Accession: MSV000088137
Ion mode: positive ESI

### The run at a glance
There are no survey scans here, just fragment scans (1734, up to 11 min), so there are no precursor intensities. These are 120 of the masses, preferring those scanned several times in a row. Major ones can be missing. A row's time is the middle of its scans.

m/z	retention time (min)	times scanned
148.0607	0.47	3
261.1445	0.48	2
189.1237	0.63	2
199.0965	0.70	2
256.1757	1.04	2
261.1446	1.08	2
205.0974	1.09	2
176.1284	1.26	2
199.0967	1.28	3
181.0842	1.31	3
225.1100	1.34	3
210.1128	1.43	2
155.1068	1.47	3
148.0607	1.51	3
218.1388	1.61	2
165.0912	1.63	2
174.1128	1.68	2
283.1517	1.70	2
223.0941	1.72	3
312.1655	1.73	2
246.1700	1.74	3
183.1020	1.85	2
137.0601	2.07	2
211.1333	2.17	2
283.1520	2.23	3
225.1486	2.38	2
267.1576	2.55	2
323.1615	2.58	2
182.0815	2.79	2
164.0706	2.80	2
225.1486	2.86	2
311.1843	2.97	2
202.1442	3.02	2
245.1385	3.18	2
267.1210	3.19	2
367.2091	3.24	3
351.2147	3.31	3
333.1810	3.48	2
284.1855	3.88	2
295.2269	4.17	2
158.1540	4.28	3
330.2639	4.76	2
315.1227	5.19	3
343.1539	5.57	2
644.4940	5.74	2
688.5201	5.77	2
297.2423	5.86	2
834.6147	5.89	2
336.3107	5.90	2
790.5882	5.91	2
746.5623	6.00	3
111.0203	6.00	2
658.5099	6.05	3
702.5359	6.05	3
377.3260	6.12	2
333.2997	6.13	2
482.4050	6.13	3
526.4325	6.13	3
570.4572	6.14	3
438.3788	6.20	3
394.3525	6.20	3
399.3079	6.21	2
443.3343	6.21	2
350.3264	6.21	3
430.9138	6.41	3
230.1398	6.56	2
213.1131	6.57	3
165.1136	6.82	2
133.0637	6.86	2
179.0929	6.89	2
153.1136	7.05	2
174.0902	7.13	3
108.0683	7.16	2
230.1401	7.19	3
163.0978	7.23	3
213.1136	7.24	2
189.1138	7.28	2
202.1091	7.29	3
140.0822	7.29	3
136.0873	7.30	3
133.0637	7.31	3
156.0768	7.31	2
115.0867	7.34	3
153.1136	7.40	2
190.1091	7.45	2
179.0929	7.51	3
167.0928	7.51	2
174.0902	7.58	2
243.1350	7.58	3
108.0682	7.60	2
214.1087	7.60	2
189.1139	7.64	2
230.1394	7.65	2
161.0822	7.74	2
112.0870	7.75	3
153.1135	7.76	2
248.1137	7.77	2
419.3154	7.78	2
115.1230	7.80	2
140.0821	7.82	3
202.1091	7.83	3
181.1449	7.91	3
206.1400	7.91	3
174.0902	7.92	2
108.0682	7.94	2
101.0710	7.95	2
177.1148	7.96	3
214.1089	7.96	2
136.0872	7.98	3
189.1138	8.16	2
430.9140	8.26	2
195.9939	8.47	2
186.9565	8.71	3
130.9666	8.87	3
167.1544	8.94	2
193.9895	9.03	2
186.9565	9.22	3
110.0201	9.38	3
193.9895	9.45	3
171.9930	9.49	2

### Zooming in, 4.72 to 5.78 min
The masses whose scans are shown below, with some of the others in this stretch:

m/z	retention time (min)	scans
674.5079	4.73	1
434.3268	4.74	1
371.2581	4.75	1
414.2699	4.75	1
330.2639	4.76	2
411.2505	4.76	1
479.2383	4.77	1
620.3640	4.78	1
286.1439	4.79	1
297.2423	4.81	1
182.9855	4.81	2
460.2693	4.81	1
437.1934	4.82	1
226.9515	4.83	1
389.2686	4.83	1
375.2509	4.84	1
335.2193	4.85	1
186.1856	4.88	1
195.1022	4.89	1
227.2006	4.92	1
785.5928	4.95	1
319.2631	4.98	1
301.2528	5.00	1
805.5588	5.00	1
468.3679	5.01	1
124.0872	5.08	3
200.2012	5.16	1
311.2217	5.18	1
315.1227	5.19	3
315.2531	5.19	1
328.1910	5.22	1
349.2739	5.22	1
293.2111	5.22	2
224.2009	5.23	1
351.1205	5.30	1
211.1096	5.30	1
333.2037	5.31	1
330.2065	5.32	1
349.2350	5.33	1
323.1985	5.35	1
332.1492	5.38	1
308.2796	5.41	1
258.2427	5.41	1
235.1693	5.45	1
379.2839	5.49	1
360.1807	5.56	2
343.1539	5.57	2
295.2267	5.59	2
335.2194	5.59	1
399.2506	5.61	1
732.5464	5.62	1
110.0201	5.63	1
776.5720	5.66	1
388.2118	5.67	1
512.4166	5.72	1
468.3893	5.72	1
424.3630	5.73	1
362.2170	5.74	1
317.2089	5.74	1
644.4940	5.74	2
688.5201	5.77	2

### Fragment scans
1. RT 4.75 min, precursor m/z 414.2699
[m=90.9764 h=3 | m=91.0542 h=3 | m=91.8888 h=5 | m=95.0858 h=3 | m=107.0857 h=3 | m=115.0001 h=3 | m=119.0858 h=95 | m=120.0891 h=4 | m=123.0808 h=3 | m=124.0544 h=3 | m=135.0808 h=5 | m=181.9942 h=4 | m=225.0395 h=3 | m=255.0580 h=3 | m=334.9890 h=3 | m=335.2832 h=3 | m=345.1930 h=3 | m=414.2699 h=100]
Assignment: Tentative composition C24H38NaO4+. What was isolated is the M+1 isotope of that ion. Estimated probability 0.77.

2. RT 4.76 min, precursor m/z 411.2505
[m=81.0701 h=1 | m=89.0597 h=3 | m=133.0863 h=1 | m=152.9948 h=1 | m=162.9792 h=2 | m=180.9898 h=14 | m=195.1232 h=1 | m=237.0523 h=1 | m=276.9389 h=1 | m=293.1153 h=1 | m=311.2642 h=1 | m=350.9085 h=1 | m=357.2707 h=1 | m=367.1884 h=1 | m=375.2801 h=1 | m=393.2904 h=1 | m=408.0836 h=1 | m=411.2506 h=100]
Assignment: [M+Na]+ of C24H36O4; best candidate, uncertain: 3,12-Diketocholanic acid, CC(CCC(=O)O)C1CCC2C3CCC4CC(=O)CCC4(C)C3CC(=O)C12C. Estimated probability 0.56. Likely class: Steroids and steroid derivatives. Another ion of the same compound would help confirm this.
Annotated peaks:
  81.0701 = C6H9+
  367.1884 = C21H28NaO4+
  411.2506 = C24H36NaO4+ precursor

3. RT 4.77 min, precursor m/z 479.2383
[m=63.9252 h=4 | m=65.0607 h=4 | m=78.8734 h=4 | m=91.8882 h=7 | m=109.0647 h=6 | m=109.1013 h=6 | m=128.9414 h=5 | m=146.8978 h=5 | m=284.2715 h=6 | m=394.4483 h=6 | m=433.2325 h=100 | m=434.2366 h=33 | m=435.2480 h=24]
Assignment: Neutral losses: CO2 to 435.2480, CH2O2 to 433.2325. By mass alone: 109.1013 C8H13+, 109.0647 C7H9O+.

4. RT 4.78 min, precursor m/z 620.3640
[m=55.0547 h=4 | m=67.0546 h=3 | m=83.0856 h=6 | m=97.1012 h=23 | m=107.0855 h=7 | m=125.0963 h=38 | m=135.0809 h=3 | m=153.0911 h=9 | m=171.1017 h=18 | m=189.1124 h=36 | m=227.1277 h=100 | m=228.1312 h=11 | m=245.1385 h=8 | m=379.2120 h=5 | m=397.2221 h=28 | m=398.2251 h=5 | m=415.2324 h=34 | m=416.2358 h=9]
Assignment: Tentative composition C30H54NO12+.
Annotated peaks:
  83.0856 = C6H11+
  97.1012 = C7H13+
  107.0855 = C8H11+
  125.0963 = C8H13O+
  153.0911 = C9H13O2+
  171.1017 = C9H15O3+
  189.1124 = C9H17O4+
  227.1277 = C12H19O4+
  245.1385 = C12H21O5+
  397.2221 = C21H33O7+
  415.2324 = C21H35O8+

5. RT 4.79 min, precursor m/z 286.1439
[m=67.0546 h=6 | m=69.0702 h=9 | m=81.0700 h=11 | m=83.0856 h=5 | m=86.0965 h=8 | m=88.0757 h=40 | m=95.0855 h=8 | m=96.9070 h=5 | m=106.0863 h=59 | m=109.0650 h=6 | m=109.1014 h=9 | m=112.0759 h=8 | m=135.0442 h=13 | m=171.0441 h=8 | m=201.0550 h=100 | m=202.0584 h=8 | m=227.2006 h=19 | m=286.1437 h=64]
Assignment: [M+H]+ of C17H19NO3, probably Piperine, O=C(C=CC=Cc1ccc2c(c1)OCO2)N1CCCCC1. Estimated probability 0.75. Likely class: Benzodioxoles.
Annotated peaks:
  67.0546 = C5H7+
  69.0702 = C5H9+
  81.0700 = C6H9+
  83.0856 = C6H11+
  86.0965 = C5H12N+ from *N1CCCCC1
  88.0757 = C4H10NO+
  95.0855 = C7H11+
  106.0863 = C4H12NO2+
  109.0650 = C7H9O+
  109.1014 = C8H13+
  112.0759 = C6H10NO+ from *C(=O)N1CCCCC1
  135.0442 = C8H7O2+
  171.0441 = C11H7O2+
  201.0550 = C12H9O3+ from *C(=O)C=CC=Cc1ccc2c(c1)OCO2
  286.1437 = C17H20NO3+ precursor
Ranked candidates for C17H19NO3 [M+H]+:
  Piperine, O=C(C=CC=Cc1ccc2c(c1)OCO2)N1CCCCC1 (0.75)
  other (0.25)

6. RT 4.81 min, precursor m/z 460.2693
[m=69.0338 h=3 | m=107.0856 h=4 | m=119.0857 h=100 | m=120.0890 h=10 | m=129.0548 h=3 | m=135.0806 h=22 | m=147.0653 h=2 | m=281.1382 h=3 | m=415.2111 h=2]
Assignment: Composition C26H38NO6+; not identified further. This scan alone may not settle the call. Estimated probability 0.95.
Annotated peaks:
  119.0857 = C9H11+
  135.0806 = C9H11O+

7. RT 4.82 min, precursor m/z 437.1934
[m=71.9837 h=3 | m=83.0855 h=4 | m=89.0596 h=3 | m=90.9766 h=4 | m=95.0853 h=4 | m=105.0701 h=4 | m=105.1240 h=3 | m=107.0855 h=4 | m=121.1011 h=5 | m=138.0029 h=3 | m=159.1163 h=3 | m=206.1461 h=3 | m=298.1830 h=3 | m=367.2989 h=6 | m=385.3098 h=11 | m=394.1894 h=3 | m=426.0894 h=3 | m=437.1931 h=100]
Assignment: Tentative composition C24H30NaO6+.

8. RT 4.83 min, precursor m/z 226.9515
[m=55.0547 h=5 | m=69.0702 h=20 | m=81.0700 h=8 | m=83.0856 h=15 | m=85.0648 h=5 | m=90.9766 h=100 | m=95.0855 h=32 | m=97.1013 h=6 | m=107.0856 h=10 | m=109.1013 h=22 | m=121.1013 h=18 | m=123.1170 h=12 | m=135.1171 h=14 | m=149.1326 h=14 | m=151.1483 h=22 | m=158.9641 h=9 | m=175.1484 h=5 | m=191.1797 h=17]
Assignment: Likely salt cluster ion. Estimated probability 0.94.

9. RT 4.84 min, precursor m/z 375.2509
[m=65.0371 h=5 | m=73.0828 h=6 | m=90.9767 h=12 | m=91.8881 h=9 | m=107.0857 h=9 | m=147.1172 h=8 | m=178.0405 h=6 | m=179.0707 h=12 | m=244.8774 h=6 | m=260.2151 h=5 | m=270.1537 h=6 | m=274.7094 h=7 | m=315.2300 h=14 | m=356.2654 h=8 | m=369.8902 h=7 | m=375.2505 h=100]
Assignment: Tentative composition C21H36NaO4+.

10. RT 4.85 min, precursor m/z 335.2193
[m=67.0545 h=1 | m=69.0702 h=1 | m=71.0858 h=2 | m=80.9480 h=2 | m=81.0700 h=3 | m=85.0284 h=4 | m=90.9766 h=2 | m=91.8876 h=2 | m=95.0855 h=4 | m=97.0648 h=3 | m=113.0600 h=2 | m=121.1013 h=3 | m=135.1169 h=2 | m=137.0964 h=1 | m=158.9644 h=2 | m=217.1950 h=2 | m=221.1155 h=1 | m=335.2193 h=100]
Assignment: C18H32NaO4+; most likely C18H32O4 as [M+Na]+. No structure assigned. This scan alone may not settle the call. Estimated probability 0.78.
Annotated peaks:
  67.0545 = C5H7+
  69.0702 = C5H9+
  71.0858 = C5H11+
  81.0700 = C6H9+
  85.0284 = C4H5O2+
  95.0855 = C7H11+
  97.0648 = C6H9O+
  113.0600 = C6H9O2+
  121.1013 = C9H13+
  135.1169 = C10H15+
  137.0964 = C9H13O+
  217.1950 = C16H25+
  221.1155 = C11H18NaO3+
  335.2193 = C18H32NaO4+ precursor

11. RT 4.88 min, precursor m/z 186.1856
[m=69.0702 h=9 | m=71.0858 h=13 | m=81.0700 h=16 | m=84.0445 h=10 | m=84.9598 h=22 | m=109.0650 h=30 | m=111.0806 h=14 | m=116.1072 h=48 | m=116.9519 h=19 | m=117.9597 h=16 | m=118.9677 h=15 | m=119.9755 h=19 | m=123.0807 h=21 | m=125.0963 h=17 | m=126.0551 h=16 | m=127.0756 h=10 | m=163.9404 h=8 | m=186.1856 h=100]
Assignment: C11H24NO+; most likely C11H23NO as [M+H]+. No structure assigned. Some main peaks are unassigned, so the spectrum may be mixed.

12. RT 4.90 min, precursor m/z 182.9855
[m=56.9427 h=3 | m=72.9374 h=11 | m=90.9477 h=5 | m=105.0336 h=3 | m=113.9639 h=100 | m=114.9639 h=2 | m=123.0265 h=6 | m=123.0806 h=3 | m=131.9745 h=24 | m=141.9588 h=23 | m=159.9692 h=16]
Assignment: Likely inorganic or metal-containing ion. Estimated probability 0.80.

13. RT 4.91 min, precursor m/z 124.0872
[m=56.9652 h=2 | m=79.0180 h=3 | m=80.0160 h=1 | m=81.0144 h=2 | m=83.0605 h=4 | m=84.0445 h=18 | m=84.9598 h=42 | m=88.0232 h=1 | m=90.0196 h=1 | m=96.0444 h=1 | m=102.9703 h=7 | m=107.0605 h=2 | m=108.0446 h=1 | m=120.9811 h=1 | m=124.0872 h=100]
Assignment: Tentative composition C6H10N3+. This spectrum alone may not be enough to confirm it.

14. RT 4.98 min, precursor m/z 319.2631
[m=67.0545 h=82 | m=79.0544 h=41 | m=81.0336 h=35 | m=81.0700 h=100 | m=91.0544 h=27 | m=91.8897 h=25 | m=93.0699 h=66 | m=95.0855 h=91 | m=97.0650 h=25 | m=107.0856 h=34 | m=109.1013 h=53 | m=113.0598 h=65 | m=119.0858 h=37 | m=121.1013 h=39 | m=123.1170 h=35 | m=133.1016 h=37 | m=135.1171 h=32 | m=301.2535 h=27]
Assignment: Composition C21H35O2+; not identified further. Estimated probability 1.00.
Annotated peaks:
  67.0545 = C5H7+
  79.0544 = C6H7+
  81.0336 = C5H5O+
  81.0700 = C6H9+
  91.0544 = C7H7+
  93.0699 = C7H9+
  95.0855 = C7H11+
  97.0650 = C6H9O+
  107.0856 = C8H11+
  109.1013 = C8H13+
  113.0598 = C6H9O2+
  119.0858 = C9H11+
  121.1013 = C9H13+
  123.1170 = C9H15+
  133.1016 = C10H13+
  135.1171 = C10H15+
  301.2535 = C21H33O+

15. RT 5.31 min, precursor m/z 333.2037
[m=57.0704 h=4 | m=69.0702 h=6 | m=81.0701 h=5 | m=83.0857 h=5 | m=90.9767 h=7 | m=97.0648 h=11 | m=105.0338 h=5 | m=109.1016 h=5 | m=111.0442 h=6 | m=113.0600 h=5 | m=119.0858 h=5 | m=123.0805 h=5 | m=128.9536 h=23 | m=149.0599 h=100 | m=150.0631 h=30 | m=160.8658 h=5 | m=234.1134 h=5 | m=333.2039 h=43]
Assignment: Composition C18H30NaO4+; not identified further. Another ion of the same compound would help confirm this. Estimated probability 0.93.
Annotated peaks:
  57.0704 = C4H9+
  69.0702 = C5H9+
  81.0701 = C6H9+
  83.0857 = C6H11+
  97.0648 = C6H9O+
  105.0338 = C7H5O+
  109.1016 = C8H13+
  111.0442 = C6H7O2+
  113.0600 = C6H9O2+
  119.0858 = C9H11+
  123.0805 = C8H11O+
  149.0599 = C9H9O2+
  333.2039 = C18H30NaO4+ precursor

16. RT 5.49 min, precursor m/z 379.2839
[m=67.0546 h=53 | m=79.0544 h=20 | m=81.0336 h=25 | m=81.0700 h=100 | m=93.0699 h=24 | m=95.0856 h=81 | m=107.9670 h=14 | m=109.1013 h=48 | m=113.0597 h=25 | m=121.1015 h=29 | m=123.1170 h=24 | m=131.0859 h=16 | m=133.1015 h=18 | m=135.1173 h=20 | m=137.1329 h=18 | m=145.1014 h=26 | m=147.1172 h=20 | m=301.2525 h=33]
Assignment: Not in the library, but it fragments like MG 18:3 offset by +26.0157 = +C2H2. That gives C23H38O4 ([M+H]+). Treat the relationship as a lead only.
Annotated peaks:
  67.0546 = C5H7+
  79.0544 = C6H7+
  81.0700 = C6H9+
  93.0699 = C7H9+
  95.0856 = C7H11+
  109.1013 = C8H13+
  121.1015 = C9H13+
  123.1170 = C9H15+
  131.0859 = C10H11+
  133.1015 = C10H13+
  135.1173 = C10H15+
  137.1329 = C10H17+
  145.1014 = C11H13+
  147.1172 = C11H15+

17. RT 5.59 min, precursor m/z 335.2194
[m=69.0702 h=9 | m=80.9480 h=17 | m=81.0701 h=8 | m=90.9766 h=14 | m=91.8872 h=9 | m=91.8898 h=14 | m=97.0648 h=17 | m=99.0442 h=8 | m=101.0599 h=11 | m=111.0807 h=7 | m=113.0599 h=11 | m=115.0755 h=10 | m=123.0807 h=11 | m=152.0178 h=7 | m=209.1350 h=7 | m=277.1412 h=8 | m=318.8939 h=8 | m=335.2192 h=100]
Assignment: Composition C18H32NaO4+; not identified further. Another ion of the same compound would help confirm this. Estimated probability 0.97.
Annotated peaks:
  69.0702 = C5H9+
  81.0701 = C6H9+
  97.0648 = C6H9O+
  99.0442 = C5H7O2+
  101.0599 = C5H9O2+
  111.0807 = C7H11O+
  113.0599 = C6H9O2+
  115.0755 = C6H11O2+
  123.0807 = C8H11O+
  277.1412 = C14H22NaO4+
  335.2192 = C18H32NaO4+ precursor

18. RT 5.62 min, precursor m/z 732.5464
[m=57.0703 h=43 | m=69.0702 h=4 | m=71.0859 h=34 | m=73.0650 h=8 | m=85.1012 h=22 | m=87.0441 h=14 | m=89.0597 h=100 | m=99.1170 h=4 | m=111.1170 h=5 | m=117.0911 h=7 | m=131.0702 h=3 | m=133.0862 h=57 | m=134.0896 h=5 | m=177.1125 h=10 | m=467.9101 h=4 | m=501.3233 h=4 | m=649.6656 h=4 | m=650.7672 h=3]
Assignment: C36H78NO13+; most likely C36H74O13 as [M+NH4]+. No structure assigned. Estimated probability 0.90.
Annotated peaks:
  57.0703 = C4H9+
  69.0702 = C5H9+
  71.0859 = C5H11+
  73.0650 = C4H9O+
  85.1012 = C6H13+
  87.0441 = C4H7O2+
  89.0597 = C4H9O2+
  99.1170 = C7H15+
  111.1170 = C8H15+
  117.0911 = C6H13O2+
  133.0862 = C6H13O3+
  177.1125 = C8H17O4+
Ranked candidates for C36H74O13 [M+NH4]+:
  CCCCCCCCCCCCOCCOCCOCCOCCOCCOCCOCCOCCOCCOCCOCCOCCO (0.46)
  other (0.54)

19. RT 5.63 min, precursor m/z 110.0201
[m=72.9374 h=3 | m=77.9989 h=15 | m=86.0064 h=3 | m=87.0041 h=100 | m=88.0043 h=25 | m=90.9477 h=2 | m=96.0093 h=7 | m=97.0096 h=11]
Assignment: Likely inorganic or metal-containing ion. This scan alone may not settle the call. Estimated probability 0.89.

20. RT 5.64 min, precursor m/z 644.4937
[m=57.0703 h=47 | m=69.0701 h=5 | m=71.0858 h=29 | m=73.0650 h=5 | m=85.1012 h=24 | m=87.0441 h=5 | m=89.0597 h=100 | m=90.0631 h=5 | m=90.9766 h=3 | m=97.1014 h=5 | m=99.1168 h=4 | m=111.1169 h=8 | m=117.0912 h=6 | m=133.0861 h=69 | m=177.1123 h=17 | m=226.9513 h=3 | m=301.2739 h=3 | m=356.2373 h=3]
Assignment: [M+NH4]+ of C32H66O11; a weak lead is CCCCCCCCCCCCOCCOCCOCCOCCOCCOCCOCCOCCOCCOCCO or something close to it. Estimated probability 0.54.
Annotated peaks:
  57.0703 = C4H9+
  69.0701 = C5H9+
  71.0858 = C5H11+
  73.0650 = C4H9O+
  85.1012 = C6H13+
  87.0441 = C4H7O2+
  89.0597 = C4H9O2+
  97.1014 = C7H13+
  99.1168 = C7H15+
  111.1169 = C8H15+
  117.0912 = C6H13O2+
  133.0861 = C6H13O3+
  177.1123 = C8H17O4+

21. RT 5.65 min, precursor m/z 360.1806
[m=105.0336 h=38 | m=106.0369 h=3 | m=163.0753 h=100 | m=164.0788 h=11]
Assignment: [M+NH4]+ of C20H22O5; best candidate, uncertain: Di(propylene glycol) dibenzoate, CC(COCC(C)OC(=O)c1ccccc1)OC(=O)c1ccccc1. Estimated probability 0.63.
Annotated peaks:
  105.0336 = C7H5O+
  163.0753 = C10H11O2+
Ranked candidates for C20H22O5 [M+NH4]+:
  Di(propylene glycol) dibenzoate, CC(COCC(C)OC(=O)c1ccccc1)OC(=O)c1ccccc1 (0.63)
  2-(2-benzoyloxypropoxy)propyl benzoate, CC(COC(=O)c1ccccc1)OCC(C)OC(=O)c1ccccc1 (0.14)
  2-(1-benzoyloxypropan-2-yloxy)propyl benzoate, CC(COC(=O)c1ccccc1)OC(C)COC(=O)c1ccccc1 (0.06)
  3-(3-benzoyloxypropoxy)propyl benzoate, O=C(OCCCOCCCOC(=O)c1ccccc1)c1ccccc1 (0.04)
  other (0.13)

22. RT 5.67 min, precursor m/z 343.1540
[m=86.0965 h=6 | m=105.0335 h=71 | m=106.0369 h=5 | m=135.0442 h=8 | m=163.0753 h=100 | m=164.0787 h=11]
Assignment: Elutes with scan 21, and the two masses fit one molecule, C20H22O5, as [M+NH4]+ there and [M+H]+ here. [M+H]+ of C20H22O5; best candidate, uncertain: Di(propylene glycol) dibenzoate, CC(COCC(C)OC(=O)c1ccccc1)OC(=O)c1ccccc1. Estimated probability 0.61. Likely class: Benzene and substituted derivatives.
Annotated peaks:
  105.0335 = C7H5O+
  135.0442 = C8H7O2+
  163.0753 = C10H11O2+
Ranked candidates for C20H22O5 [M+H]+:
  Di(propylene glycol) dibenzoate, CC(COCC(C)OC(=O)c1ccccc1)OC(=O)c1ccccc1 (0.61)
  2-(2-benzoyloxypropoxy)propyl benzoate, CC(COC(=O)c1ccccc1)OCC(C)OC(=O)c1ccccc1 (0.11)
  3-(3-benzoyloxypropoxy)propyl benzoate, O=C(OCCCOCCCOC(=O)c1ccccc1)c1ccccc1 (0.10)
  2-(1-benzoyloxypropan-2-yloxy)propyl benzoate, CC(COC(=O)c1ccccc1)OC(C)COC(=O)c1ccccc1 (0.09)
  other (0.09)

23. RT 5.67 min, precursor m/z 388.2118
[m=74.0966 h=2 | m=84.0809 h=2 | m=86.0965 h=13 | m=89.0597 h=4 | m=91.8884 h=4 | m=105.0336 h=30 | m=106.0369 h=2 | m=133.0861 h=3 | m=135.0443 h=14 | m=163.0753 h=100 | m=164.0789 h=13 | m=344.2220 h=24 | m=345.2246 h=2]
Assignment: Tentative composition C22H30NO5+. Estimated probability 0.90.
Annotated peaks:
  105.0336 = C7H5O+
  135.0443 = C8H7O2+
  163.0753 = C10H11O2+
  344.2220 = C21H30NO3+

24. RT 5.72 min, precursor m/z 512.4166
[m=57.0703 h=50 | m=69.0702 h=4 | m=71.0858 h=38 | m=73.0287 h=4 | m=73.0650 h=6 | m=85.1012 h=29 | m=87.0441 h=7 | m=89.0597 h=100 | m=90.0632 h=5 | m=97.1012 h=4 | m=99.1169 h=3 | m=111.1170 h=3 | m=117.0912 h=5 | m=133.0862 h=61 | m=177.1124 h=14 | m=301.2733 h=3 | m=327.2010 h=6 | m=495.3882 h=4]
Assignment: [M+NH4]+ of C26H54O8; a weak lead is Dodecylheptaglycol, CCCCCCCCCCCCOCCOCCOCCOCCOCCOCCOCCO or something close to it. Estimated probability 0.54.
Annotated peaks:
  57.0703 = C4H9+
  69.0702 = C5H9+
  71.0858 = C5H11+
  73.0650 = C4H9O+
  85.1012 = C6H13+
  87.0441 = C4H7O2+
  89.0597 = C4H9O2+
  117.0912 = C6H13O2+
  133.0862 = C6H13O3+
  177.1124 = C8H17O4+
  327.2010 = C14H31O8+
  495.3882 = C26H55O8+

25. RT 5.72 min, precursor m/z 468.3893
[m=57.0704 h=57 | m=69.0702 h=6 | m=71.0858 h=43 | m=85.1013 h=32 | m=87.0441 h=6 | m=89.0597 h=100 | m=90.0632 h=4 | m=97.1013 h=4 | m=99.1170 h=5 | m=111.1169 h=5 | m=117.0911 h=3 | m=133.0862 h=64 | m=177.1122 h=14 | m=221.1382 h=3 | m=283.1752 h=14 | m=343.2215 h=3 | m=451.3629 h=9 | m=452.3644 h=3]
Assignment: [M+NH4]+ of C24H50O7; a weak lead is Hexaethylene glycol monododecyl ether, CCCCCCCCCCCCOCCOCCOCCOCCOCCOCCO or something close to it. Estimated probability 0.57. Likely class: Organooxygen compounds.
Annotated peaks:
  57.0704 = C4H9+
  69.0702 = C5H9+
  71.0858 = C5H11+
  85.1013 = C6H13+
  87.0441 = C4H7O2+
  97.1013 = C7H13+
  99.1170 = C7H15+
  111.1169 = C8H15+
  283.1752 = C12H27O7+
  451.3629 = C24H51O7+

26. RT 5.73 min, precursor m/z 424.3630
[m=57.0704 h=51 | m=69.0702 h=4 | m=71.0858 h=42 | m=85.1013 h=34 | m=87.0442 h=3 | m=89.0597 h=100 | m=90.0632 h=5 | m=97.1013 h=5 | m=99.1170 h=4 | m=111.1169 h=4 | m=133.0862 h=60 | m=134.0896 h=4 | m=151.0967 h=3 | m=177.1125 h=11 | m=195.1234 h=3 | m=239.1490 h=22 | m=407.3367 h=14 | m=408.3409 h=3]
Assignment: [M+NH4]+ of C22H46O6; a weak lead is Laureth-5, CCCCCCCCCCCCOCCOCCOCCOCCOCCO or something close to it. Estimated probability 0.69.
Annotated peaks:
  57.0704 = C4H9+
  69.0702 = C5H9+
  71.0858 = C5H11+
  85.1013 = C6H13+
  97.1013 = C7H13+
  99.1170 = C7H15+
  239.1490 = C10H23O6+
  407.3367 = C22H47O6+

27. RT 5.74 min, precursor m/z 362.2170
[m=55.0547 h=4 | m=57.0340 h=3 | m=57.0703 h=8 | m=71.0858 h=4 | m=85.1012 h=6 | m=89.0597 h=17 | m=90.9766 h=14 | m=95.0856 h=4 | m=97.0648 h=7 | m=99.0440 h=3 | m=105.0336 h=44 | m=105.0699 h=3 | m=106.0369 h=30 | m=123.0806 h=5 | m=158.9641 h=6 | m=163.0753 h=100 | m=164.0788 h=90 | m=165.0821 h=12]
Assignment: Tentative composition C17H32NO7+. This spectrum alone may not be enough to confirm it. Estimated probability 0.61.
Annotated peaks:
  57.0703 = C4H9+
  71.0858 = C5H11+
  85.1012 = C6H13+
  89.0597 = C4H9O2+
  95.0856 = C7H11+
  97.0648 = C6H9O+
  105.0336 = C7H5O+
  123.0806 = C8H11O+
  163.0753 = C10H11O2+

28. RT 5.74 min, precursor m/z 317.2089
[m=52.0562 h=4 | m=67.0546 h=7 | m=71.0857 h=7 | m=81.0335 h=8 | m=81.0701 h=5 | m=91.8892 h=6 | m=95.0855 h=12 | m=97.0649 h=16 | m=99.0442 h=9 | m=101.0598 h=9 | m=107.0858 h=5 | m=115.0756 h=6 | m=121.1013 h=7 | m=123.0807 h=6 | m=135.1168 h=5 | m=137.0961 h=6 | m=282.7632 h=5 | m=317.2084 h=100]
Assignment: C18H30NaO3+; most likely C18H30O3 as [M+Na]+. No structure assigned. This scan alone may not settle the call. Estimated probability 0.75.
Annotated peaks:
  67.0546 = C5H7+
  71.0857 = C5H11+
  81.0335 = C5H5O+
  81.0701 = C6H9+
  95.0855 = C7H11+
  97.0649 = C6H9O+
  99.0442 = C5H7O2+
  101.0598 = C5H9O2+
  107.0858 = C8H11+
  115.0756 = C6H11O2+
  121.1013 = C9H13+
  123.0807 = C8H11O+
  135.1168 = C10H15+
  137.0961 = C9H13O+
  317.2084 = C18H30NaO3+ precursor
Ranked candidates for C18H30O3 [M+Na]+:
  8-(5-hexylfuran-2-yl)octanoic acid, CCCCCCc1ccc(CCCCCCCC(=O)O)o1 (0.18)
  10-(5-butylfuran-2-yl)decanoic acid, CCCCc1ccc(CCCCCCCCCC(=O)O)o1 (0.04)
  5-pentyl-2-furannonanoic acid, CCCCCc1ccc(CCCCCCCCC(=O)O)o1 (0.03)
  other (0.75)

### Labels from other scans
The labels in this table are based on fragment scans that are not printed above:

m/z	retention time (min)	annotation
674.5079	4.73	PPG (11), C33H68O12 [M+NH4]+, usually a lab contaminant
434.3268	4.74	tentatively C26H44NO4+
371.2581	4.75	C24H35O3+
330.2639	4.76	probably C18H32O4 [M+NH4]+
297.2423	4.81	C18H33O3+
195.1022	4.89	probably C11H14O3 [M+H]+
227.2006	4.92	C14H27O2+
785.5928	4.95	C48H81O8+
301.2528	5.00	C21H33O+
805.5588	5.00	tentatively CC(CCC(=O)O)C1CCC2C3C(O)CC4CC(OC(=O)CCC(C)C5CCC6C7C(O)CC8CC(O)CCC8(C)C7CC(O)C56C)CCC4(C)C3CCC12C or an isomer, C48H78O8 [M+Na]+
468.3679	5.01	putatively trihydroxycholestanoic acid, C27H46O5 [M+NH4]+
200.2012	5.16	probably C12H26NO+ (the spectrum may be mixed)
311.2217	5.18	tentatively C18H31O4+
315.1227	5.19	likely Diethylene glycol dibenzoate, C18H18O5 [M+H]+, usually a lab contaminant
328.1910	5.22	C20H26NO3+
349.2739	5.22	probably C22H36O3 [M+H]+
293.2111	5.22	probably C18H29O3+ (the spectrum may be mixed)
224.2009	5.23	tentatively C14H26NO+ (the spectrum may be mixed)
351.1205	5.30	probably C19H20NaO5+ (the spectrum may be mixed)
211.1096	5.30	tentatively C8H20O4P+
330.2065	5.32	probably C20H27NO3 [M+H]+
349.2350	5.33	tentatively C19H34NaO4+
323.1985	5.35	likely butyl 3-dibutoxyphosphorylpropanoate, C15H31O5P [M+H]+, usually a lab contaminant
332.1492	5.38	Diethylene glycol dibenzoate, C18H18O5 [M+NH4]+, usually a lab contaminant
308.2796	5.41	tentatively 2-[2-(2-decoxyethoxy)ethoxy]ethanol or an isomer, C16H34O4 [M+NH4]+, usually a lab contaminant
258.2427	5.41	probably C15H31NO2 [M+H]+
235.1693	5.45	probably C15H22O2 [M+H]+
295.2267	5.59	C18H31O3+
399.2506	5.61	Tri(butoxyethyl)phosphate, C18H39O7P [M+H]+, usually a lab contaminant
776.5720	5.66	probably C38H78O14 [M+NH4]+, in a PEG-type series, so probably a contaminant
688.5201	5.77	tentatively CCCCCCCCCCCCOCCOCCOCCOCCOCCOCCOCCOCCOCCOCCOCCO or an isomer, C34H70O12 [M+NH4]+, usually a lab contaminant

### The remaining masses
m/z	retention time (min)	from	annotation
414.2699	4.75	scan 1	perhaps an isotope peak of C24H38NaO4+
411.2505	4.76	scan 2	tentatively 3,12-Diketocholanic acid, C24H36O4 [M+Na]+
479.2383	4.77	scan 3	unlabelled
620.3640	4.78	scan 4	tentatively C30H54NO12+
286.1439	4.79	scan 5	likely Piperine, C17H19NO3 [M+H]+
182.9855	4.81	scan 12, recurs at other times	probably an inorganic or metal-containing ion (perhaps background, or a peak's tail)
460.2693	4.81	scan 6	probably C26H38NO6+
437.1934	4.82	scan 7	tentatively C24H30NaO6+
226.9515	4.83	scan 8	probably a salt cluster ion
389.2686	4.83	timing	probably [M+H]+ of the molecule that gives 411.2505 (tentatively 3,12-Diketocholanic acid)
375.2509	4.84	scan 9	tentatively C21H36NaO4+
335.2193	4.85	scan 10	probably C18H32O4 [M+Na]+
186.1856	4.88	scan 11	probably C11H23NO [M+H]+ (the spectrum may be mixed)
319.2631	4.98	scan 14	C21H35O2+
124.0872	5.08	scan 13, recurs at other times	tentatively C6H10N3+ (perhaps background, or a peak's tail)
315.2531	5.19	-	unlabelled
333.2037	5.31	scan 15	probably C18H30NaO4+
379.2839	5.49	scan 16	probably C23H38O4 [M+H]+
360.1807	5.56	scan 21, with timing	probably [M+NH4]+ of the molecule that gives 343.1539 (tentatively Di(propylene glycol) dibenzoate), usually a lab contaminant
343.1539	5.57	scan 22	tentatively Di(propylene glycol) dibenzoate, C20H22O5 [M+H]+, usually a lab contaminant
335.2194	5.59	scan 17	probably C18H32NaO4+
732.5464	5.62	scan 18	probably C36H74O13 [M+NH4]+, in a PEG-type series, so probably a contaminant
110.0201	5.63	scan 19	probably an inorganic or metal-containing ion
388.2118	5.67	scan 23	tentatively C22H30NO5+
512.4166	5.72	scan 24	tentatively Dodecylheptaglycol or an isomer, C26H54O8 [M+NH4]+, usually a lab contaminant
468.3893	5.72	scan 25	tentatively Hexaethylene glycol monododecyl ether or an isomer, C24H50O7 [M+NH4]+, usually a lab contaminant
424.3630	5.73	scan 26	tentatively Laureth-5 or an isomer, C22H46O6 [M+NH4]+, usually a lab contaminant
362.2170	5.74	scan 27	tentatively C17H32NO7+
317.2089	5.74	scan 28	probably C18H30O3 [M+Na]+
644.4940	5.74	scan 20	tentatively CCCCCCCCCCCCOCCOCCOCCOCCOCCOCCOCCOCCOCCOCCO or an isomer, C32H66O11 [M+NH4]+, usually a lab contaminant

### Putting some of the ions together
- At 4.76 min, 2 masses probably come from one molecule, tentatively 3,12-Diketocholanic acid (C24H36O4): 411.2505 [M+Na]+ and 389.2686 [M+H]+.
- At 5.57 min, 2 masses probably come from one molecule, tentatively Di(propylene glycol) dibenzoate (C20H22O5), usually a lab contaminant: 343.1539 [M+H]+ and 360.1807 [M+NH4]+.